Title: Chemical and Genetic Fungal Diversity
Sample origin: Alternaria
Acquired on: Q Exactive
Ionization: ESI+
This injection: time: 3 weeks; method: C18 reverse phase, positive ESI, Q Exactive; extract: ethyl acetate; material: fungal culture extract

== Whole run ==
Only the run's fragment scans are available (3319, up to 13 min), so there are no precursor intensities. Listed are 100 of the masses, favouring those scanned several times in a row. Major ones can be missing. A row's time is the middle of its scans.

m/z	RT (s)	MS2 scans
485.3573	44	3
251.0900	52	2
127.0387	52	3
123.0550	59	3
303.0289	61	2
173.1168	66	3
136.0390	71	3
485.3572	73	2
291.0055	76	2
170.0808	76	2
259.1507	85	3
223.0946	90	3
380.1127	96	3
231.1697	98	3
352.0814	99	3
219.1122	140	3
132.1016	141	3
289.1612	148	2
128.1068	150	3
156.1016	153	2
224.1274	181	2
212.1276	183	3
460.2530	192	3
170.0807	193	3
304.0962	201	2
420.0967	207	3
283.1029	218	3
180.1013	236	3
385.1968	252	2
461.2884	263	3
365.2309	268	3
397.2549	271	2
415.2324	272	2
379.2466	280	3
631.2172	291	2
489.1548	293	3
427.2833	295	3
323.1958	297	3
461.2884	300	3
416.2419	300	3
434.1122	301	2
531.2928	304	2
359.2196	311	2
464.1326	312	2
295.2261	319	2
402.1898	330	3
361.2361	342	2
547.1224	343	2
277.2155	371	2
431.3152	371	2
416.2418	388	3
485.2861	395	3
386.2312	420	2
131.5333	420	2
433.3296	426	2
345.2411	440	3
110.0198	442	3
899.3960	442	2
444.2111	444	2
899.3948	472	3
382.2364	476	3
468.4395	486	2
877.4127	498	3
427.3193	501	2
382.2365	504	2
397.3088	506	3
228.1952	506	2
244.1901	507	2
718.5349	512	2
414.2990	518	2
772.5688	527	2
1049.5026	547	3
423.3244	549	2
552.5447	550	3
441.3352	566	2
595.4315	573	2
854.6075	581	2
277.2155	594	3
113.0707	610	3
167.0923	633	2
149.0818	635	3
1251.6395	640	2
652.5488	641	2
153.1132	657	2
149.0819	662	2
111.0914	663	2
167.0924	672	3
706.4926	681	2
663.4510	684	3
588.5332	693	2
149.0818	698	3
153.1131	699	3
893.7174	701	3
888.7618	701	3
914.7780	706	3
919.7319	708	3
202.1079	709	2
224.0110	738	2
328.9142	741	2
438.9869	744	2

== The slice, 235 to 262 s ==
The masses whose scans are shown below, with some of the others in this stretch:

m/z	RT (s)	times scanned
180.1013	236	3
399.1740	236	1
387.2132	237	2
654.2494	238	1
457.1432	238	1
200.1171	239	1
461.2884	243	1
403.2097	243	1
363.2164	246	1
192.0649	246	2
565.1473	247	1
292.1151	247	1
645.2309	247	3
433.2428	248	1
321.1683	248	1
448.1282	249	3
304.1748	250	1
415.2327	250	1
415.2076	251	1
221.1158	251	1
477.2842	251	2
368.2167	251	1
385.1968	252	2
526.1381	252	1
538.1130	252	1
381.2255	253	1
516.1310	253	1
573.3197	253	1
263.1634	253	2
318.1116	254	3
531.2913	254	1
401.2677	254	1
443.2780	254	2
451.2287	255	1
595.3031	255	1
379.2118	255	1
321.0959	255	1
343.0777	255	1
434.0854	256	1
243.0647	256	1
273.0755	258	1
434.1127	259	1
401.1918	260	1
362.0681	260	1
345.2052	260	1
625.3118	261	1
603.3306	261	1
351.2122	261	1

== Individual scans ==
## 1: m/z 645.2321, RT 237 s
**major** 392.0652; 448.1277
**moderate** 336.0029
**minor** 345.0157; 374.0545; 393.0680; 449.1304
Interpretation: Tentative composition C33H39O13+. What was isolated is the M+2 isotope of that ion.

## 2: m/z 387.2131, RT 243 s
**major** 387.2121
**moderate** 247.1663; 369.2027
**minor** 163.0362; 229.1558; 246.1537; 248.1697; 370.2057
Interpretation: C21H32NaO5+; most likely C21H32O5 as [M+Na]+. No structure assigned.
Possible structures for C21H32O5 [M+Na]+ (probability):
  8% BCA 2, CC(=CCCC(C)C1=CCC(C)(O)C1CC1=C(O)C(O)CCC1=O)CO
  7% Talarolutin B, CC1CC(=O)C2=C(O1)OC1(C)CCC3C(C)(C)C(O)CC(O)C3(C)C1C2
  4% Tricycloalternarene 6a, CC(CCC(O)C(C)(C)O)C1=CCC2(C)OC3=C(CC12)C(=O)CCC3O
  81% other
Annotated peaks:
  387.2121 C21H32NaO5+ (precursor)
  369.2027 C21H30NaO4+ loss of H2O
  247.1663 C14H24NaO2+
  229.1558 C14H22NaO+
  163.0362 C7H8NaO3+

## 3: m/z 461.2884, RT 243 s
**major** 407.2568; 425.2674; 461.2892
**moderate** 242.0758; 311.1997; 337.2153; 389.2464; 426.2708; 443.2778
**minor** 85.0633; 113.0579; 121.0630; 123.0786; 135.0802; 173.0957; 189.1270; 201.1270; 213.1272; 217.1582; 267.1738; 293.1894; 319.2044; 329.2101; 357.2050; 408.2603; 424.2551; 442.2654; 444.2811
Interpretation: C27H41O6+; most likely C27H40O6 as [M+H]+. No structure assigned.
Annotated peaks:
  461.2892 C27H41O6+ (precursor)
  443.2778 C27H39O5+ loss of H2O
  425.2674 C27H37O4+ loss of 2 H2O
  407.2568 C27H35O3+ loss of 3 H2O
  389.2464 C27H33O2+
  357.2050 C22H29O4+
  329.2101 C21H29O3+
  311.1997 C21H27O2+
  267.1738 C19H23O+
  217.1582 C15H21O+
  201.1270 C14H17O+
  189.1270 C13H17O+
  173.0957 C12H13O+
  135.0802 C9H11O+

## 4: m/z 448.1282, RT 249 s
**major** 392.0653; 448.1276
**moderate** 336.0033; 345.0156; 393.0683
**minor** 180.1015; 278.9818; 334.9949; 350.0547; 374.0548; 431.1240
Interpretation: Likely metal adduct ion.

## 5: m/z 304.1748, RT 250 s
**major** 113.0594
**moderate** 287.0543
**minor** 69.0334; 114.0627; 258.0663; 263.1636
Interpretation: [M+NH4]+ of C14H22O6; best candidate, uncertain: C=C(C)C(=O)OCCOCCOCCOC(=O)C(=C)C.
Possible structures for C14H22O6 [M+NH4]+ (probability):
  60% C=C(C)C(=O)OCCOCCOCCOC(=O)C(=C)C
  40% other
Annotated peaks:
  113.0594 C6H9O2+

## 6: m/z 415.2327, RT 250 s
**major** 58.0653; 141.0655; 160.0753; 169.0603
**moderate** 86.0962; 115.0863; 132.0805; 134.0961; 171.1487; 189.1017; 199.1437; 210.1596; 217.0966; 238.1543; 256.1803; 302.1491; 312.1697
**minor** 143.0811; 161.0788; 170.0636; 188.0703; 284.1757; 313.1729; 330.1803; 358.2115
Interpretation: [M+H]+ of C22H30N4O4; a weak lead is Tentoxin, CC(C)CC1NC(=O)C(C)N(C)C(=O)CNC(=O)C(=Cc2ccccc2)N(C)C1=O or something close to it. Likely class: Carboxylic acids and derivatives.
Annotated peaks:
  358.2115 C20H28N3O3+ loss of C2H3NO
  330.1803 C18H24N3O3+ loss of C4H7NO
  312.1697 C18H22N3O2+
  302.1491 C16H20N3O3+
  256.1803 C16H22N3+
  238.1543 C12H20N3O2+
  217.0966 C12H13N2O2+
  210.1596 C11H20N3O+
  199.1437 C10H19N2O2+
  189.1017 C11H13N2O+
  188.0703 C11H10NO2+
  171.1487 C9H19N2O+
  169.0603 C7H9N2O3+
  160.0753 C10H10NO+
  143.0811 C6H11N2O2+
  141.0655 C6H9N2O2+
  134.0961 C9H12N+
  132.0805 C9H10N+
  115.0863 C5H11N2O+
  86.0962 C5H12N+
  58.0653 C3H8N+

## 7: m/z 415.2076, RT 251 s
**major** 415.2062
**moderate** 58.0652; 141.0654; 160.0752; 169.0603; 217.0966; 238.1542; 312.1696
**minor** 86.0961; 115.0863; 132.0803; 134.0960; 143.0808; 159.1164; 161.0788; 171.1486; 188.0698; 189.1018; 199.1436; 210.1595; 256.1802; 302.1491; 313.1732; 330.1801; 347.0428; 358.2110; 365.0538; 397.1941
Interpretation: Tentative formulas, best first: C20H27N6O4+ 0.59. Top candidate: [M+H]+ of C20H26N6O4. Assuming C20H27N6O4+: assigned ions: 330.1801 C18H24N3O3+, 312.1696 C18H22N3O2+, 302.1491 C16H20N3O3+, 256.1802 C16H22N3+, 238.1542 C12H20N3O2+, 217.0966 C12H13N2O2+, 210.1595 C11H20N3O+, 199.1436 C10H19N2O2+, 189.1018 C11H13N2O+, 188.0698 C11H10NO2+, 171.1486 C9H19N2O+, 169.0603 C7H9N2O3+, 160.0752 C10H10NO+, 159.1164 C12H15+, 143.0808 C6H11N2O2+, 141.0654 C6H9N2O2+, 134.0960 C9H12N+, 132.0803 C9H10N+, 115.0863 C5H11N2O+, 86.0961 C5H12N+, 58.0652 C3H8N+.

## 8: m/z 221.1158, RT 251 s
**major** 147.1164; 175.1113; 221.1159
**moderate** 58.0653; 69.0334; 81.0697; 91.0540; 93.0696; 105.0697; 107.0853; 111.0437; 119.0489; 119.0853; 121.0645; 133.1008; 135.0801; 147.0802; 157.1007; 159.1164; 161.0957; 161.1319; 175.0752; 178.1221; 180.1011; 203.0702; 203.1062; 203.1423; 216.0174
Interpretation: C13H17O3+; most likely C13H16O3 as [M+H]+. No structure assigned.
Annotated peaks:
  221.1159 C13H17O3+ (precursor)
  203.1062 C13H15O2+ loss of H2O
  175.1113 C12H15O+ loss of CH2O2
  175.0752 C11H11O2+ loss of C2H6O
  161.0957 C11H13O+ loss of C2H4O2
  159.1164 C12H15+ loss of CH2O3
  157.1007 C12H13+ loss of CH2O2 + H2O
  147.1164 C11H15+ loss of C2H2O3
  147.0802 C10H11O+ loss of C3H6O2
  135.0801 C9H11O+ loss of C4H6O2
  133.1008 C10H13+ loss of C3H4O3
  121.0645 C8H9O+
  119.0853 C9H11+
  119.0489 C8H7O+
  111.0437 C6H7O2+
  107.0853 C8H11+
  105.0697 C8H9+
  93.0696 C7H9+
  91.0540 C7H7+
  81.0697 C6H9+
  69.0334 C4H5O+

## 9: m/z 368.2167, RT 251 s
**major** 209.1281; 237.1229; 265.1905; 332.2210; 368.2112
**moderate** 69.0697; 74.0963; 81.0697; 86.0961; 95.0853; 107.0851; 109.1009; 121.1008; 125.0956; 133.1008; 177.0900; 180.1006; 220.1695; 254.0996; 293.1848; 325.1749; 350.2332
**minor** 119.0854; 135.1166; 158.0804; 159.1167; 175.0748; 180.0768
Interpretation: Losses from the precursor: C2H5NO2 to 293.1848. Fragments with one fitting formula: 159.1167 C12H15+, 158.0804 C7H12NO3+, 135.1166 C10H15+, 133.1008 C10H13+, 125.0956 C8H13O+, 121.1008 C9H13+, 119.0854 C9H11+, 109.1009 C8H13+, 107.0851 C8H11+, 95.0853 C7H11+, 86.0961 C5H12N+, 81.0697 C6H9+, 74.0963 C4H12N+, 69.0697 C5H9+. Tentative formulas, best first: C18H30N3O5+ 0.22.

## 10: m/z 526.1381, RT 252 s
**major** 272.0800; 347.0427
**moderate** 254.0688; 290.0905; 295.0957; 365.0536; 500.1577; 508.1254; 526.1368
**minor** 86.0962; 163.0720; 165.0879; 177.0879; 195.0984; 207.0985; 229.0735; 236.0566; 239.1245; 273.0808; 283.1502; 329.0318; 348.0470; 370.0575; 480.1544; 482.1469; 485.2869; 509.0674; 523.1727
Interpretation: Tentative formulas, best first: C28H24F3NO4P+ 0.13.

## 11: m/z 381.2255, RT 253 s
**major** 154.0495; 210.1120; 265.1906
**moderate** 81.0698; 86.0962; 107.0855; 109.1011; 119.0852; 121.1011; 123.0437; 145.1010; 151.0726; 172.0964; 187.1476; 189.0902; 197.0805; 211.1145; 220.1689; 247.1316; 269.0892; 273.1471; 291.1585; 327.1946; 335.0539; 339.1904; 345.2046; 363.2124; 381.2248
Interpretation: Losses from the precursor: 2 H2O to 345.2046, 3 H2O to 327.1946. Fragments with one fitting formula: 172.0964 C8H14NO3+, 154.0495 C7H8NO3+, 145.1010 C11H13+, 123.0437 C7H7O2+, 121.1011 C9H13+, 119.0852 C9H11+, 109.1011 C8H13+, 107.0855 C8H11+, 86.0962 C5H12N+, 81.0698 C6H9+. Often a marker: 86.0962 (leucine or isoleucine immonium); isomers are possible.

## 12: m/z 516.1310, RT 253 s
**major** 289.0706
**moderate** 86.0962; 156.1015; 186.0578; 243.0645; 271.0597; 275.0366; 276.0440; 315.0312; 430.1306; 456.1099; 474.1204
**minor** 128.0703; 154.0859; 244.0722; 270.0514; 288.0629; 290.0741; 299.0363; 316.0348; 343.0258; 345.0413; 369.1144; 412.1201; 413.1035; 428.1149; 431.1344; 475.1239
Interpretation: Losses from the precursor: C2H2O to 474.1204, C2H4O2 to 456.1099, C3H2O3 to 430.1306. Tentative formulas, best first: C25H26NO9S+ 0.71. Assuming C25H26NO9S+: peaks explained: 474.1204 C23H24NO8S+, 456.1099 C23H22NO7S+, 430.1306 C22H24NO6S+, 428.1149 C22H22NO6S+, 413.1035 C22H21O6S+, 412.1201 C22H22NO5S+, 369.1144 C21H21O4S+, 345.0413 C17H13O6S+, 343.0258 C17H11O6S+, 315.0312 C16H11O5S+, 299.0363 C16H11O4S+, 289.0706 C15H13O6+, 275.0366 C14H11O4S+, 271.0597 C15H11O5+, 243.0645 C14H11O4+, 186.0578 C8H12NO2S+, 156.1015 C8H14NO2+, 154.0859 C8H12NO2+, 128.0703 C6H10NO2+, 86.0962 C5H12N+.

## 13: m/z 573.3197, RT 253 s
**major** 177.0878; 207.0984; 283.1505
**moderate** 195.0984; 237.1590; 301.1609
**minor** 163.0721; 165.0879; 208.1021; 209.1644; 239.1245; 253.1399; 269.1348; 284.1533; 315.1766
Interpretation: Tentative composition C36H45O6+. This ion alone may not settle the call. Some main peaks are unassigned, so the spectrum may be mixed.

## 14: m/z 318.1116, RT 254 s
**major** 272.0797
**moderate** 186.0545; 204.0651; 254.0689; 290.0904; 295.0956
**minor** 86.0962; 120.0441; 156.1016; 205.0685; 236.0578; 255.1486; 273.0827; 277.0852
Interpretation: Likely metal adduct ion.

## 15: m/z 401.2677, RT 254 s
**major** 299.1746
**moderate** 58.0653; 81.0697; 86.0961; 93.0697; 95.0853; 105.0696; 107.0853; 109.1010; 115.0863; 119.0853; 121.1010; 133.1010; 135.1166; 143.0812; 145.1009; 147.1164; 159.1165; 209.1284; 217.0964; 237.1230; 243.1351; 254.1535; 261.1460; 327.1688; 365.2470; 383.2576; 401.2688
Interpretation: Losses from the precursor: H2O to 383.2576, 2 H2O to 365.2470. Fragments with one fitting formula: 159.1165 C12H15+, 147.1164 C11H15+, 145.1009 C11H13+, 143.0812 C6H11N2O2+, 135.1166 C10H15+, 133.1010 C10H13+, 121.1010 C9H13+, 119.0853 C9H11+, 115.0863 C5H11N2O+, 109.1010 C8H13+, 107.0853 C8H11+, 105.0696 C8H9+, 95.0853 C7H11+, 93.0697 C7H9+, 86.0961 C5H12N+, 81.0697 C6H9+, 58.0653 C3H8N+.

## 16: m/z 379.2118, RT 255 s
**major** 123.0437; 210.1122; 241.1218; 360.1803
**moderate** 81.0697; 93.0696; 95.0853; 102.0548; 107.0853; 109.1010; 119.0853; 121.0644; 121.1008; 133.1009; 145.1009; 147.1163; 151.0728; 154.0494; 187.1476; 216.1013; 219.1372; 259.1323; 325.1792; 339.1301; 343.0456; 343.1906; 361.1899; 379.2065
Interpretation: Tentative composition C21H31O6+. This scan alone may not settle the call.
Annotated peaks:
  379.2065 C21H31O6+ (precursor)
  343.1906 C21H27O4+ loss of 2 H2O
  325.1792 C21H25O3+ loss of 3 H2O
  259.1323 C16H19O3+
  219.1372 C14H19O2+
  187.1476 C14H19+
  147.1163 C11H15+
  145.1009 C11H13+
  133.1009 C10H13+
  123.0437 C7H7O2+
  121.1008 C9H13+
  121.0644 C8H9O+
  119.0853 C9H11+
  109.1010 C8H13+
  107.0853 C8H11+
  95.0853 C7H11+
  93.0696 C7H9+
  81.0697 C6H9+

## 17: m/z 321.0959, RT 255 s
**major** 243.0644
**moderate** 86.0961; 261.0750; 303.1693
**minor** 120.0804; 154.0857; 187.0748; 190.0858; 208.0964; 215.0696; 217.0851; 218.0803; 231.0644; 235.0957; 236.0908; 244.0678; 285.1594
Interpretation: Losses from the precursor: C2H4O2 to 261.0750. Fragments with one fitting formula: 154.0857 C8H12NO2+, 86.0961 C5H12N+. Often a marker: 86.0961 (leucine or isoleucine immonium); isomers are possible.

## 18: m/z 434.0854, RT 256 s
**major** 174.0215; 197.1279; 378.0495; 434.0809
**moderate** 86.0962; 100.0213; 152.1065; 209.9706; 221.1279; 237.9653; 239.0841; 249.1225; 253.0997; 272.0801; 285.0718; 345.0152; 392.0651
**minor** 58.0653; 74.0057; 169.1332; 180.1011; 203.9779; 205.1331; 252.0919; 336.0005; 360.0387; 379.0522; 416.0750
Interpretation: Fragments with one fitting formula: 169.1332 C9H17N2O+, 152.1065 C9H14NO+, 86.0962 C5H12N+, 58.0653 C3H8N+.

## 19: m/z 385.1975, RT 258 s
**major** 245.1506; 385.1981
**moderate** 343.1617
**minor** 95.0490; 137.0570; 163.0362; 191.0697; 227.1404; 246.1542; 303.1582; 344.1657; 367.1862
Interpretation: C21H30NaO5+; most likely C21H30O5 as [M+Na]+. No structure assigned.
Possible structures for C21H30O5 [M+Na]+ (probability):
  6% Talarolutin A, CC1CC(=O)C2=C(O1)OC1(C)CCC3C(C)(C)C(O)CC(=O)C3(C)C1C2
  5% CC1CC(=O)C2=C(O1)OC1(C)CCC3(O)C(C)(C)CCC(=O)C3(C)C1C2
  4% CC(C=O)=CCCC(C)C1=CCC(C)(O)C1CC1=C(O)CCC(O)C1=O
  85% other
Annotated peaks:
  385.1981 C21H30NaO5+ (precursor)
  367.1862 C21H28NaO4+ loss of H2O
  303.1582 C18H23O4+ loss of C3H7NaO
  245.1506 C14H22NaO2+
  227.1404 C14H20NaO+
  191.0697 C11H11O3+
  163.0362 C7H8NaO3+
  95.0490 C6H7O+

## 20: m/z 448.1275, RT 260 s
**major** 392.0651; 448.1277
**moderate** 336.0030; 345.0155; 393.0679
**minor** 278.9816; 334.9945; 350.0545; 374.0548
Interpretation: Likely metal adduct ion.

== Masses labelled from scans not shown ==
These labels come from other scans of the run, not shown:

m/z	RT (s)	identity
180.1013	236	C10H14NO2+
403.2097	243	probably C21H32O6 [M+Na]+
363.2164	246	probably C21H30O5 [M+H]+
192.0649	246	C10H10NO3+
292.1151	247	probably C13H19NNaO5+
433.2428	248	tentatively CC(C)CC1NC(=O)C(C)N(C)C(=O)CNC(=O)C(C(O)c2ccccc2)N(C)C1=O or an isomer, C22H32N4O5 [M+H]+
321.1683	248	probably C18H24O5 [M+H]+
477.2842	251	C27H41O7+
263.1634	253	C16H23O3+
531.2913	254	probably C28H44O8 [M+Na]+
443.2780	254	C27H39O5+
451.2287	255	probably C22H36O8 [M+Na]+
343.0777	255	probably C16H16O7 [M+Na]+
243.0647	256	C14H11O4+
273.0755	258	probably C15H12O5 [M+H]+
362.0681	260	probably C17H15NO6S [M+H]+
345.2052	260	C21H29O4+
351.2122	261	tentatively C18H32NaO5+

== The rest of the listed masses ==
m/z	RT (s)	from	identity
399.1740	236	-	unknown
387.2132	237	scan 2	probably C21H32O5 [M+Na]+
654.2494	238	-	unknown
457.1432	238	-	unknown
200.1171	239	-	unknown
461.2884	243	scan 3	probably C27H40O6 [M+H]+
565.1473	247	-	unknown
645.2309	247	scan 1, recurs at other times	perhaps an isotope peak of C33H39O13+ (perhaps background, or a peak's tail)
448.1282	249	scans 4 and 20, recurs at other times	probably a metal adduct ion (perhaps background, or a peak's tail)
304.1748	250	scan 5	tentatively C=C(C)C(=O)OCCOCCOCCOC(=O)C(=C)C, C14H22O6 [M+NH4]+, usually a lab contaminant
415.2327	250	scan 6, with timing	tentatively Tentoxin or an isomer, C22H30N4O4 [M+H]+, though it may just be [M+H-H2O]+ of the molecule that gives 433.2428 (C22H32N4O5)
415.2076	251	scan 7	unknown
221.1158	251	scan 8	probably C13H16O3 [M+H]+
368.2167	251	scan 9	unknown
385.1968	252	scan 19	probably C21H30O5 [M+Na]+
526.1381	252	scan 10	unknown
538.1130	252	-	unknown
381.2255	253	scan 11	unknown
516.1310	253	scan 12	unknown
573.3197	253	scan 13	tentatively C36H45O6+ (the spectrum may be mixed)
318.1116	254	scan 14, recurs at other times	probably a metal adduct ion (perhaps background, or a peak's tail)
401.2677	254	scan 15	unknown
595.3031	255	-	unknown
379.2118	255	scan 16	tentatively C21H31O6+
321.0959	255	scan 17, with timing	probably [M+H]+ of the molecule that gives 343.0777 (C16H16O7)
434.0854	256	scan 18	unknown
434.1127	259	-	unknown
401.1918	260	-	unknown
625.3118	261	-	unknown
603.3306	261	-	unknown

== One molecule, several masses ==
- At 255 s, 2 masses probably come from one molecule, C16H16O7: 343.0777 [M+Na]+ and 321.0959 [M+H]+.